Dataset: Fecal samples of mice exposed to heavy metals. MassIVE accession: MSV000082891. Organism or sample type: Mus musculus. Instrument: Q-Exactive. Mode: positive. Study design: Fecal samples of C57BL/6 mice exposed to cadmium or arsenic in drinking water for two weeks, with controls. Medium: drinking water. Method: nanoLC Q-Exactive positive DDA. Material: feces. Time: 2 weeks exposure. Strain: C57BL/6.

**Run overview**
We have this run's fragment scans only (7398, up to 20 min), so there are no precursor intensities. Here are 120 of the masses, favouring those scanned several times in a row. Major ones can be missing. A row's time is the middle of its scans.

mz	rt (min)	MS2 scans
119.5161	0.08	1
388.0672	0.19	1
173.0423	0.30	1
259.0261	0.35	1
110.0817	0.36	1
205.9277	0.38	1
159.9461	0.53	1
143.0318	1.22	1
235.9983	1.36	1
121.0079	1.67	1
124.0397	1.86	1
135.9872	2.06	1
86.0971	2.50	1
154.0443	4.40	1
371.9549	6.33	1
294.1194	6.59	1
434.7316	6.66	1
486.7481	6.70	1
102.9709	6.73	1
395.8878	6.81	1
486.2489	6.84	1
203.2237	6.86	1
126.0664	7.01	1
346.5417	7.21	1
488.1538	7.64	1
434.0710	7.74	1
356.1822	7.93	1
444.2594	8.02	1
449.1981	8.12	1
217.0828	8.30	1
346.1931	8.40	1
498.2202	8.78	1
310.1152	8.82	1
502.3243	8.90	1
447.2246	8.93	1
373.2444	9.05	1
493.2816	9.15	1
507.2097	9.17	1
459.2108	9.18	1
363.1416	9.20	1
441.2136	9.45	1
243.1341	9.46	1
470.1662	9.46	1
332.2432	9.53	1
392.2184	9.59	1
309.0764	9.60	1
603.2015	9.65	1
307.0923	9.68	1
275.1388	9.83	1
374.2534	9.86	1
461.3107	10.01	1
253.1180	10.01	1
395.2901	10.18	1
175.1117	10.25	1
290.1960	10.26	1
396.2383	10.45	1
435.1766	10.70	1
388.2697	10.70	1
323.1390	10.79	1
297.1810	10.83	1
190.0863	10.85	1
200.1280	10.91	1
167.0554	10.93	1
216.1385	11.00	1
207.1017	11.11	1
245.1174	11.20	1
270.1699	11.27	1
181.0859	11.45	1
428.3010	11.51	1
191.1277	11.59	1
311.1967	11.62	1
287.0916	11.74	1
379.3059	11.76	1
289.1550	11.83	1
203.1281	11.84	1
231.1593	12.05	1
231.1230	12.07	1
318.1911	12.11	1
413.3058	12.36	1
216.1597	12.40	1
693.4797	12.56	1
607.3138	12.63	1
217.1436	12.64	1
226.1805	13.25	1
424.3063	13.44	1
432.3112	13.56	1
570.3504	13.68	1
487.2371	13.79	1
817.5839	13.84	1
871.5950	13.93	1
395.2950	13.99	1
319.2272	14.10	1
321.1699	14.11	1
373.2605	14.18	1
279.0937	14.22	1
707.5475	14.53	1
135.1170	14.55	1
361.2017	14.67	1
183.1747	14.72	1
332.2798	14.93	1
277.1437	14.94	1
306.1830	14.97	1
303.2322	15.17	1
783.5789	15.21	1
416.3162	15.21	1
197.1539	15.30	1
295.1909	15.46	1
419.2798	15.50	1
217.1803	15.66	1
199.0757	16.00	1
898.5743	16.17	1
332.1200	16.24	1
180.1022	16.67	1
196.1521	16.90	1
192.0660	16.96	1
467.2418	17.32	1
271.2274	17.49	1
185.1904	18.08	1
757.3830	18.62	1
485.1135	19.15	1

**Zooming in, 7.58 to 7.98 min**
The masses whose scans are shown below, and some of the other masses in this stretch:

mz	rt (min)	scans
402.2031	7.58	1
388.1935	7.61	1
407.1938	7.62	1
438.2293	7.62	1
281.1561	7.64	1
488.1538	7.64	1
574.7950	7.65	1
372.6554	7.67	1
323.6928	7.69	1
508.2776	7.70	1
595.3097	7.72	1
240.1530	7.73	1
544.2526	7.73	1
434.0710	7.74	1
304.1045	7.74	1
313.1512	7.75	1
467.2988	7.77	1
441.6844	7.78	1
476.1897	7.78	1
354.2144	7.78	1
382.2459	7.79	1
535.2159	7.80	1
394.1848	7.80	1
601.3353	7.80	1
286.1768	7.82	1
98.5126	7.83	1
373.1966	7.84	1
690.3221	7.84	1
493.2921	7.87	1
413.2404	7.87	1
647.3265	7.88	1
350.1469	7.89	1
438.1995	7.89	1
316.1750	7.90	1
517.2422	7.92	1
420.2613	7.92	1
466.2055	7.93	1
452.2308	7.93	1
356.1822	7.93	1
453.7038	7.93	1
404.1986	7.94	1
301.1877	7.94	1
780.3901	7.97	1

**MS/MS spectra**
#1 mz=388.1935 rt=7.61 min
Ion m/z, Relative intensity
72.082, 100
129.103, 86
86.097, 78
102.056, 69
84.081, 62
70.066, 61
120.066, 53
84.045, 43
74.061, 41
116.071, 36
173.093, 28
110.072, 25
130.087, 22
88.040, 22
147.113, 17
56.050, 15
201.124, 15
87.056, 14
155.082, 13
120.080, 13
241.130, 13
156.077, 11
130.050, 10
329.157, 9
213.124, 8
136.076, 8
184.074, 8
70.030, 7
Small ions: 173.093 C7H13N2O3+, 156.077 C6H10N3O2+, 147.113 C6H15N2O2+, 130.050 C5H8NO3+, 120.066 C4H10NO3+, 116.071 C5H10NO2+, 110.072 C5H8N3+, 102.056 C4H8NO2+, 88.040 C3H6NO2+, 87.056 C3H7N2O+, 86.097 C5H12N+, 84.081 C5H10N+, 84.045 C4H6NO+, 74.061 C3H8NO+, 72.082 C4H10N+, 70.066 C4H8N+, 70.030 C3H4NO+, 56.050 C3H6N+. Possible markers: 110.072 (histidine immonium), 84.081 (lysine or pipecolate immonium), 84.045 (glutamate or glutamine fragment).

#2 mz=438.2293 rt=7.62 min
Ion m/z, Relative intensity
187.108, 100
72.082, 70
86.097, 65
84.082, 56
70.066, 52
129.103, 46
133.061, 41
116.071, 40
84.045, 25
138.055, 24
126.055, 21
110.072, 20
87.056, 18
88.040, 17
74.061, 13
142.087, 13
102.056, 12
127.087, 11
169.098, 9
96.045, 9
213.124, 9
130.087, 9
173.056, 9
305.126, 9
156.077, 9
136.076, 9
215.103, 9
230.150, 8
Small ions: 173.056 C6H9N2O4+, 156.077 C6H10N3O2+, 126.055 C6H8NO2+, 116.071 C5H10NO2+, 102.056 C4H8NO2+, 96.045 C5H6NO+, 88.040 C3H6NO2+, 87.056 C3H7N2O+, 86.097 C5H12N+, 84.082 C5H10N+, 84.045 C4H6NO+, 74.061 C3H8NO+, 72.082 C4H10N+, 70.066 C4H8N+. Possible markers: 86.097 (leucine or isoleucine immonium), 84.082 (lysine or pipecolate immonium), 84.045 (glutamate or glutamine fragment).

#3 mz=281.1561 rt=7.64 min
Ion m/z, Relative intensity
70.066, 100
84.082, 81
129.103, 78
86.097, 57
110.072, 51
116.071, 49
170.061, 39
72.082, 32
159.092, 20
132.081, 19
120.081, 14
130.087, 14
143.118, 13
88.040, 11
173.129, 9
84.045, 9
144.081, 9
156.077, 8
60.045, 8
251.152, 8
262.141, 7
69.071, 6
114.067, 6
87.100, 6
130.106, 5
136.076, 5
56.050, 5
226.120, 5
Small ions: 72.082 C4H10N+, 70.066 C4H8N+, 69.071 C5H9+, 60.045 C2H6NO+, 56.050 C3H6N+. Possible markers: 70.066 (proline immonium).

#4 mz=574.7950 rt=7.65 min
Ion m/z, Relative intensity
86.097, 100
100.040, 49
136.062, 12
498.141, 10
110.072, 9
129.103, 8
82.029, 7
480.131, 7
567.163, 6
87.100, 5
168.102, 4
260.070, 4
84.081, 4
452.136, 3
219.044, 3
Small ions: 110.072 C5H8N3+, 100.040 C4H6NO2+, 86.097 C5H12N+, 82.029 C4H4NO+. Possible markers: 86.097 (leucine or isoleucine immonium).

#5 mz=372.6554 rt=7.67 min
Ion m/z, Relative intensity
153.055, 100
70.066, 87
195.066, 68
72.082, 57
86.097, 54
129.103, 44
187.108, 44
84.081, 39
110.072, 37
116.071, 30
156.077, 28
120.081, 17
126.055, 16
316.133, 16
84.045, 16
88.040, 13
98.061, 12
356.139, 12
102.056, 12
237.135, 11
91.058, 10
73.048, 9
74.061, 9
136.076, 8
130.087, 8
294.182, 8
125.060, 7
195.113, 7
Small ions: 156.077 C6H10N3O2+, 125.060 C7H9O2+, 120.081 C8H10N+, 116.071 C5H10NO2+, 110.072 C5H8N3+, 102.056 C4H8NO2+, 98.061 C5H8NO+, 88.040 C3H6NO2+, 86.097 C5H12N+, 84.081 C5H10N+, 84.045 C4H6NO+, 74.061 C3H8NO+, 72.082 C4H10N+, 70.066 C4H8N+. Possible markers: 120.081 (phenylalanine immonium), 110.072 (histidine immonium), 86.097 (leucine or isoleucine immonium).

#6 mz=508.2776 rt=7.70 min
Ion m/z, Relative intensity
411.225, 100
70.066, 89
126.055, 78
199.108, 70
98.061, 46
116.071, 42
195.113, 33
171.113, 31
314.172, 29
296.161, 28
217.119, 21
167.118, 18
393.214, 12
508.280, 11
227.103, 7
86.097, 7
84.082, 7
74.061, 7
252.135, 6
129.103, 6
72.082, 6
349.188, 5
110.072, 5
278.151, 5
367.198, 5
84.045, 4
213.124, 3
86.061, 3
C24H38N5O7+; most likely C24H37N5O7 as [M+H]+. No structure assigned.
Ranked candidates for C24H37N5O7 [M+H]+:
  CC(O)C(NC(=O)C1CCCN1C(=O)C1CCCN1C(=O)C1CCCN1)C(=O)N1CCCC1C(=O)O (in silico) (0.13)
  CC(O)C(NC(=O)C1CCCN1C(=O)C1CCCN1)C(=O)N1CCCC1C(=O)N1CCCC1C(=O)O (0.10)
  not listed (0.77)
Annotated peaks:
  70.066 C4H8N+
  72.082 C4H10N+
  74.061 C3H8NO+
  84.045 C4H6NO+
  84.082 C5H10N+
  86.097 C5H12N+
  98.061 C5H8NO+
  110.072 C5H8N3+
  116.071 C5H10NO2+
  126.055 C6H8NO2+
  129.103 C6H13N2O+
  167.118 C9H15N2O+
  171.113 C8H15N2O2+
  195.113 C10H15N2O2+
  199.108 C9H15N2O3+
  217.119 C9H17N2O4+
  227.103 C10H15N2O4+
  252.135 C12H18N3O3+
  278.151 C14H20N3O3+
  296.161 C14H22N3O4+
  314.172 C14H24N3O5+ loss of C10H14N2O2
  349.188 C17H25N4O4+ loss of C7H13NO3
  367.198 C17H27N4O5+ loss of C7H11NO2
  393.214 C19H29N4O5+ loss of C5H9NO2
  411.225 C19H31N4O6+ loss of C5H7NO
  508.280 C24H38N5O7+ precursor

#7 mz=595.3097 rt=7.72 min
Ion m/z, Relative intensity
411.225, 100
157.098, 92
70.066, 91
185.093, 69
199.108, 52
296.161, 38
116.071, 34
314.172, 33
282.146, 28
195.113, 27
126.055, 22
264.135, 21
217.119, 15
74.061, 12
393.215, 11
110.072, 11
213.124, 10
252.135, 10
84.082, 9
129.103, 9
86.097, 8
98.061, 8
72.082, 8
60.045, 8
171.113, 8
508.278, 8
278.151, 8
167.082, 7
C27H43N6O9+; most likely C27H42N6O9 as [M+H]+. No structure assigned. Likely class: Polypeptides.
Ranked candidates for C27H42N6O9 [M+H]+:
  CC(O)C(NC(=O)C1CCCN1C(=O)C1CCCN1C(=O)C1CCCN1C(=O)C(N)CO)C(=O)N1CCCC1C(=O)O (in silico) (0.22)
  not listed (0.78)
Annotated peaks:
  60.045 C2H6NO+
  70.066 C4H8N+
  72.082 C4H10N+
  74.061 C3H8NO+
  84.082 C5H10N+
  86.097 C5H12N+
  98.061 C5H8NO+
  110.072 C5H8N3+
  116.071 C5H10NO2+
  126.055 C6H8NO2+
  129.103 C6H13N2O+
  157.098 C7H13N2O2+
  167.082 C8H11N2O2+
  171.113 C8H15N2O2+
  185.093 C8H13N2O3+
  195.113 C10H15N2O2+
  199.108 C9H15N2O3+
  213.124 C10H17N2O3+
  217.119 C9H17N2O4+
  252.135 C12H18N3O3+
  264.135 C13H18N3O3+
  278.151 C14H20N3O3+
  282.146 C13H20N3O4+
  296.161 C14H22N3O4+
  314.172 C14H24N3O5+
  411.225 C19H31N4O6+ loss of C8H12N2O3
  508.278 C24H38N5O7+ loss of C3H5NO2

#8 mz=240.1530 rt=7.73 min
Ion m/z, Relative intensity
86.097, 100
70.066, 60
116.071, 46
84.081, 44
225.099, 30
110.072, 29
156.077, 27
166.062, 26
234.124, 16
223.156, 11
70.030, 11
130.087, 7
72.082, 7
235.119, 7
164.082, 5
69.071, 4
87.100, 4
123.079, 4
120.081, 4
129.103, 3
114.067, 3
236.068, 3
Small ions: 110.072 C5H8N3+, 86.097 C5H12N+, 84.081 C5H10N+, 72.082 C4H10N+, 70.066 C4H8N+. Possible markers: 110.072 (histidine immonium), 86.097 (leucine or isoleucine immonium), 84.081 (lysine or pipecolate immonium).

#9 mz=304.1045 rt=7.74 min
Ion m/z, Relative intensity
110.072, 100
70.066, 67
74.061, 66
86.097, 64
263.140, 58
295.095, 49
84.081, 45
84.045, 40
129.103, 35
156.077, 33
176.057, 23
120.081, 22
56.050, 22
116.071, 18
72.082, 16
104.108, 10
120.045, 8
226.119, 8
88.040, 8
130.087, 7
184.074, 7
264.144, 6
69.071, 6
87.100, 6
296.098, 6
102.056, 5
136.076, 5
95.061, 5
Small ions: 156.077 C6H10N3O2+, 120.081 C8H10N+, 116.071 C5H10NO2+, 110.072 C5H8N3+, 104.108 C5H14NO+, 102.056 C4H8NO2+, 88.040 C3H6NO2+, 86.097 C5H12N+, 84.081 C5H10N+, 84.045 C4H6NO+, 74.061 C3H8NO+, 72.082 C4H10N+, 70.066 C4H8N+, 69.071 C5H9+, 56.050 C3H6N+. Possible markers: 120.081 (phenylalanine immonium), 110.072 (histidine immonium), 84.081 (lysine or pipecolate immonium). Tentative formulas, best first: C13H14N5O4+ 0.36.

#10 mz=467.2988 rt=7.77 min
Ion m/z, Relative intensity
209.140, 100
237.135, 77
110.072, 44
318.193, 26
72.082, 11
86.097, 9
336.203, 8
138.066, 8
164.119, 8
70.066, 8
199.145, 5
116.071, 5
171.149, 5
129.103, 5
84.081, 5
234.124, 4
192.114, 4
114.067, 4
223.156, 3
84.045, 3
C22H39N6O5+; most likely C22H38N6O5 as [M+H]+. No structure assigned.
Annotated peaks:
  70.066 C4H8N+
  72.082 C4H10N+
  84.081 C5H10N+
  86.097 C5H12N+
  110.072 C5H8N3+
  116.071 C5H10NO2+
  129.103 C6H13N2O+
  138.066 C6H8N3O+
  164.119 C9H14N3+
  171.149 C9H19N2O+
  192.114 C10H14N3O+
  199.145 C10H19N2O2+
  234.124 C12H16N3O2+
  237.135 C11H17N4O2+
  318.193 C16H24N5O2+ loss of C6H15NO3
  336.203 C16H26N5O3+ loss of C6H13NO2

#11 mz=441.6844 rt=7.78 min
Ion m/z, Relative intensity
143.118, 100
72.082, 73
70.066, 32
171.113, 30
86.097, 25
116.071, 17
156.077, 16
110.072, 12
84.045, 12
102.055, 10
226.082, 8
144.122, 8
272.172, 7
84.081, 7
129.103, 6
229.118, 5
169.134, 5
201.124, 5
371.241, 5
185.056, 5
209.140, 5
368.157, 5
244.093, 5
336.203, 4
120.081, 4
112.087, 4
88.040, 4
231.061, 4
Small ions: 156.077 C6H10N3O2+, 116.071 C5H10NO2+, 110.072 C5H8N3+, 102.055 C4H8NO2+, 86.097 C5H12N+, 84.081 C5H10N+, 84.045 C4H6NO+, 72.082 C4H10N+, 70.066 C4H8N+. Possible markers: 86.097 (leucine or isoleucine immonium), 70.066 (proline immonium).

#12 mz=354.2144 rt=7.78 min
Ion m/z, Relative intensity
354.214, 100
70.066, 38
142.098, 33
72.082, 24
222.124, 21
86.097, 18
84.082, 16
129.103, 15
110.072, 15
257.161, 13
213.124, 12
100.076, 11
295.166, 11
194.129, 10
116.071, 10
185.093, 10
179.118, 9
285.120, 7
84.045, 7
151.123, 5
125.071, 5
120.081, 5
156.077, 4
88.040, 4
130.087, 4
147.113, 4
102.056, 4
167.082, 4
C16H28N5O4+; most likely C16H27N5O4 as [M+H]+. No structure assigned.
Annotated peaks:
  70.066 C4H8N+
  72.082 C4H10N+
  84.045 C4H6NO+
  84.082 C5H10N+
  86.097 C5H12N+
  88.040 C3H6NO2+
  100.076 C5H10NO+
  102.056 C4H8NO2+
  110.072 C5H8N3+
  116.071 C5H10NO2+
  120.081 C8H10N+
  125.071 C6H9N2O+
  129.103 C6H13N2O+
  130.087 C6H12NO2+
  142.098 C6H12N3O+
  147.113 C6H15N2O2+
  151.123 C9H15N2+
  156.077 C6H10N3O2+ loss of C10H18N2O2
  167.082 C8H11N2O2+ loss of C8H17N3O2
  179.118 C10H15N2O+ loss of C6H13N3O3
  185.093 C8H13N2O3+ loss of C8H15N3O
  194.129 C10H16N3O+ loss of C6H12N2O3
  213.124 C10H17N2O3+ loss of C6H11N3O
  222.124 C11H16N3O2+ loss of C5H12N2O2
  257.161 C11H21N4O3+ loss of C5H7NO
  295.166 C15H23N2O4+ loss of CH5N3
  354.214 C16H28N5O4+ precursor

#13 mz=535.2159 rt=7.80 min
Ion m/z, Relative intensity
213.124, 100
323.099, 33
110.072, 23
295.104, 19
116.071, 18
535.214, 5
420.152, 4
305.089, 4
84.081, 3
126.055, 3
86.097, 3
Small ions: 116.071 C5H10NO2+, 110.072 C5H8N3+. Possible markers: 110.072 (histidine immonium).

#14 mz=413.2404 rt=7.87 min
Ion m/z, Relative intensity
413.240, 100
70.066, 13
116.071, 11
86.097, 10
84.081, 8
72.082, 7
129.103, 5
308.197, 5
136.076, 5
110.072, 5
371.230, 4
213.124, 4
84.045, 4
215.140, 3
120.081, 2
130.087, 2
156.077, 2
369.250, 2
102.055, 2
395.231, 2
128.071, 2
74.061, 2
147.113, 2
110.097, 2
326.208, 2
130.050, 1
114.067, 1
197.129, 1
Losses from the precursor: H2O to 395.231, C2H2O to 371.230, CO2 to 369.250. Small ions: 156.077 C6H10N3O2+, 147.113 C6H15N2O2+, 130.050 C5H8NO3+, 120.081 C8H10N+, 116.071 C5H10NO2+, 114.067 C4H8N3O+, 110.097 C7H12N+, 110.072 C5H8N3+, 102.055 C4H8NO2+, 86.097 C5H12N+, 84.081 C5H10N+, 84.045 C4H6NO+, 74.061 C3H8NO+, 72.082 C4H10N+, 70.066 C4H8N+. Possible markers: 120.081 (phenylalanine immonium), 110.072 (histidine immonium), 86.097 (leucine or isoleucine immonium). Tentative formulas, best first: C19H33N4O6+ 0.47.

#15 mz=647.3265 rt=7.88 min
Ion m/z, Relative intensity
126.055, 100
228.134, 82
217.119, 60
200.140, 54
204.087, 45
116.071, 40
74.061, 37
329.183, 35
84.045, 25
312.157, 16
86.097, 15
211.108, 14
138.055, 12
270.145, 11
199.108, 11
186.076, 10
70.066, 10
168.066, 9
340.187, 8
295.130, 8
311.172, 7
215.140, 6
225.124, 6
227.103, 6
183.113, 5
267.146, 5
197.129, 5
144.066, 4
Ion formula C27H47N6O12+; adduct and structure open.
Annotated peaks:
  70.066 C4H8N+
  74.061 C3H8NO+
  84.045 C4H6NO+
  86.097 C5H12N+
  116.071 C5H10NO2+
  126.055 C6H8NO2+
  138.055 C7H8NO2+
  144.066 C6H10NO3+
  168.066 C8H10NO3+
  183.113 C9H15N2O2+
  186.076 C8H12NO4+
  197.129 C10H17N2O2+
  199.108 C9H15N2O3+
  200.140 C9H18N3O2+
  204.087 C8H14NO5+
  211.108 C10H15N2O3+
  215.140 C10H19N2O3+
  217.119 C9H17N2O4+
  225.124 C11H17N2O3+
  227.103 C10H15N2O4+
  228.134 C10H18N3O3+
  270.145 C12H20N3O4+
  295.130 C14H19N2O5+
  312.157 C14H22N3O5+
  340.187 C16H26N3O5+

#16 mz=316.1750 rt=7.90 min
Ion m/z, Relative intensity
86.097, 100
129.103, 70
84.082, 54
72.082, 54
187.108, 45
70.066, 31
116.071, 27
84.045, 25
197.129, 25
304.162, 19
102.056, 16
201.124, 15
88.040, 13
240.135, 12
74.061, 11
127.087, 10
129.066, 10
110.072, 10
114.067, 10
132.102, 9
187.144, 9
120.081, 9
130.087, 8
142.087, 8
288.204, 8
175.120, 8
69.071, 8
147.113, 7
Small ions: 147.113 C6H15N2O2+, 129.066 C5H9N2O2+, 120.081 C8H10N+, 116.071 C5H10NO2+, 114.067 C4H8N3O+, 110.072 C5H8N3+, 102.056 C4H8NO2+, 88.040 C3H6NO2+, 86.097 C5H12N+, 84.082 C5H10N+, 84.045 C4H6NO+, 74.061 C3H8NO+, 72.082 C4H10N+, 70.066 C4H8N+, 69.071 C5H9+. Possible markers: 86.097 (leucine or isoleucine immonium), 84.082 (lysine or pipecolate immonium), 84.045 (glutamate or glutamine fragment).

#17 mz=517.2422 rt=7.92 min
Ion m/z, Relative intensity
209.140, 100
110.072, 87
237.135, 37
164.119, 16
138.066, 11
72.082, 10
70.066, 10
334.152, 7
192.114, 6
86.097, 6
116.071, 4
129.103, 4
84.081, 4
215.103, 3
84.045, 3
C24H33N6O7+; most likely C24H32N6O7 as [M+H]+. No structure assigned.
Ranked candidates for C24H32N6O7 [M+H]+:
  CC(C)C(NC(=O)C(N)Cc1cnc[nH]1)C(=O)NC(CC(=O)O)C(=O)NC(Cc1ccccc1)C(=O)O (in silico) (0.15)
  not listed (0.85)
Annotated peaks:
  70.066 C4H8N+
  72.082 C4H10N+
  86.097 C5H12N+
  110.072 C5H8N3+
  116.071 C5H10NO2+
  138.066 C6H8N3O+
  164.119 C9H14N3+
  192.114 C10H14N3O+
  334.152 C15H20N5O4+ loss of C9H13NO3

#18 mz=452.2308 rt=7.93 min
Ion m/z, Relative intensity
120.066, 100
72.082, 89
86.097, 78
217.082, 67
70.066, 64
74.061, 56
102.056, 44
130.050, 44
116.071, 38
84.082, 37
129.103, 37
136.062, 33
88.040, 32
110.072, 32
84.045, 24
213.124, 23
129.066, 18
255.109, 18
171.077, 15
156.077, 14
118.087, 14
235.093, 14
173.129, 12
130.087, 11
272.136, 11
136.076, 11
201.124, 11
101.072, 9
Small ions: 171.077 C7H11N2O3+, 156.077 C6H10N3O2+, 130.050 C5H8NO3+, 129.066 C5H9N2O2+, 120.066 C4H10NO3+, 118.087 C5H12NO2+, 116.071 C5H10NO2+, 110.072 C5H8N3+, 102.056 C4H8NO2+, 101.072 C4H9N2O+, 88.040 C3H6NO2+, 86.097 C5H12N+, 84.082 C5H10N+, 84.045 C4H6NO+, 74.061 C3H8NO+, 72.082 C4H10N+, 70.066 C4H8N+. Possible markers: 110.072 (histidine immonium), 86.097 (leucine or isoleucine immonium), 84.082 (lysine or pipecolate immonium).

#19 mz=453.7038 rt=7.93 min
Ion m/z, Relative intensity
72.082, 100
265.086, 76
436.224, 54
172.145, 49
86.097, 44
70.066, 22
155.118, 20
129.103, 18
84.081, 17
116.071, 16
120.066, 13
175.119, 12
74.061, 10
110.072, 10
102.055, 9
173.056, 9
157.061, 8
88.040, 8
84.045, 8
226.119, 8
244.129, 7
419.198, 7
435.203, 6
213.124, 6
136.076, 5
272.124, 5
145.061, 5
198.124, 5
Small ions: 173.056 C6H9N2O4+, 172.145 C8H18N3O+, 157.061 C6H9N2O3+, 120.066 C4H10NO3+, 116.071 C5H10NO2+, 110.072 C5H8N3+, 102.055 C4H8NO2+, 88.040 C3H6NO2+, 86.097 C5H12N+, 84.081 C5H10N+, 84.045 C4H6NO+, 74.061 C3H8NO+, 72.082 C4H10N+, 70.066 C4H8N+. Possible markers: 86.097 (leucine or isoleucine immonium), 84.081 (lysine or pipecolate immonium), 70.066 (proline immonium).

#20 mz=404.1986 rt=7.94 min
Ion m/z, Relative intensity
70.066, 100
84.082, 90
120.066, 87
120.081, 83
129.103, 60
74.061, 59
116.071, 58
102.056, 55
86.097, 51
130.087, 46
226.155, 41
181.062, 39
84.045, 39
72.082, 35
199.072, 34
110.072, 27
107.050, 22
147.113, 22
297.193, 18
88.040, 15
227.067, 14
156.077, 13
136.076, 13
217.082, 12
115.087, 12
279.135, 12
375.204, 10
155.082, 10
Small ions: 156.077 C6H10N3O2+, 147.113 C6H15N2O2+, 120.081 C8H10N+, 120.066 C4H10NO3+, 116.071 C5H10NO2+, 115.087 C5H11N2O+, 110.072 C5H8N3+, 107.050 C7H7O+, 102.056 C4H8NO2+, 88.040 C3H6NO2+, 86.097 C5H12N+, 84.082 C5H10N+, 84.045 C4H6NO+, 74.061 C3H8NO+, 72.082 C4H10N+, 70.066 C4H8N+. Possible markers: 120.081 (phenylalanine immonium), 110.072 (histidine immonium), 86.097 (leucine or isoleucine immonium).

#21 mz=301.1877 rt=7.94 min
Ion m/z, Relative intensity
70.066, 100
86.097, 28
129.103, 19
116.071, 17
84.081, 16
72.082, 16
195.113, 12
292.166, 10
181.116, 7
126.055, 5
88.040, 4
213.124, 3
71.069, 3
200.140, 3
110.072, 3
Small ions: 116.071 C5H10NO2+, 86.097 C5H12N+, 84.081 C5H10N+, 72.082 C4H10N+, 70.066 C4H8N+. Possible markers: 86.097 (leucine or isoleucine immonium), 84.081 (lysine or pipecolate immonium), 70.066 (proline immonium). Tentative formulas, best first: C13H25N4O4+ 0.29. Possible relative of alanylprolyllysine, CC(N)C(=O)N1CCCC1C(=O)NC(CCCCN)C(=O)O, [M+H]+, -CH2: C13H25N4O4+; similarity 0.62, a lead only.

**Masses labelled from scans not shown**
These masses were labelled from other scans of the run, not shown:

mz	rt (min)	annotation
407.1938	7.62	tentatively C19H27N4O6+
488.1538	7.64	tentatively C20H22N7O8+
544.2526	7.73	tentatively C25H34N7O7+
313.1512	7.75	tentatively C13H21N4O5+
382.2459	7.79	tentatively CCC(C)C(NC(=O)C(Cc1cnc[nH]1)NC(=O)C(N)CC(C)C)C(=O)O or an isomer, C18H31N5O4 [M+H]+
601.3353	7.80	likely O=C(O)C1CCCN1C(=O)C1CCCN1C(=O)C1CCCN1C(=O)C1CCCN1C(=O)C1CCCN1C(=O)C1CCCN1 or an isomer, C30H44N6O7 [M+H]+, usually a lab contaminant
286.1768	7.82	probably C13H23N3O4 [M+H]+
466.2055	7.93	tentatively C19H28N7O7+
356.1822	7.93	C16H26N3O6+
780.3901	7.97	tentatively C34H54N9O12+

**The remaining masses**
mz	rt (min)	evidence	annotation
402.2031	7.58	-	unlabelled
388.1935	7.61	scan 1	unlabelled
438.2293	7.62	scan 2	unlabelled
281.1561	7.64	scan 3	unlabelled
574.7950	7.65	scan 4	unlabelled
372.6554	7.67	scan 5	unlabelled
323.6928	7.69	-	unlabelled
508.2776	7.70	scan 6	probably C24H37N5O7 [M+H]+
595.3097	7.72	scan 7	probably C27H42N6O9 [M+H]+
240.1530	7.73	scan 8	unlabelled
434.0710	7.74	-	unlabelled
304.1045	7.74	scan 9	unlabelled
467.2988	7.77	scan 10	probably C22H38N6O5 [M+H]+
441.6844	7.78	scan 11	unlabelled
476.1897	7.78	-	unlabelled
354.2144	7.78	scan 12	probably C16H27N5O4 [M+H]+
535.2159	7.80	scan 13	unlabelled
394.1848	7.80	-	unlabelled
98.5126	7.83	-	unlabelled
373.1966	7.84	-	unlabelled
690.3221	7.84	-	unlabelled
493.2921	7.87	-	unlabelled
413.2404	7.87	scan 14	unlabelled
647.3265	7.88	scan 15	C27H47N6O12+
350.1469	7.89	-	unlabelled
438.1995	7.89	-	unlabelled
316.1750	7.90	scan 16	unlabelled
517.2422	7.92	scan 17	probably C24H32N6O7 [M+H]+
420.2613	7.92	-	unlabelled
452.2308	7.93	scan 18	unlabelled
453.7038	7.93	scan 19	unlabelled
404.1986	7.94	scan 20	unlabelled
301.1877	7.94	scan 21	unlabelled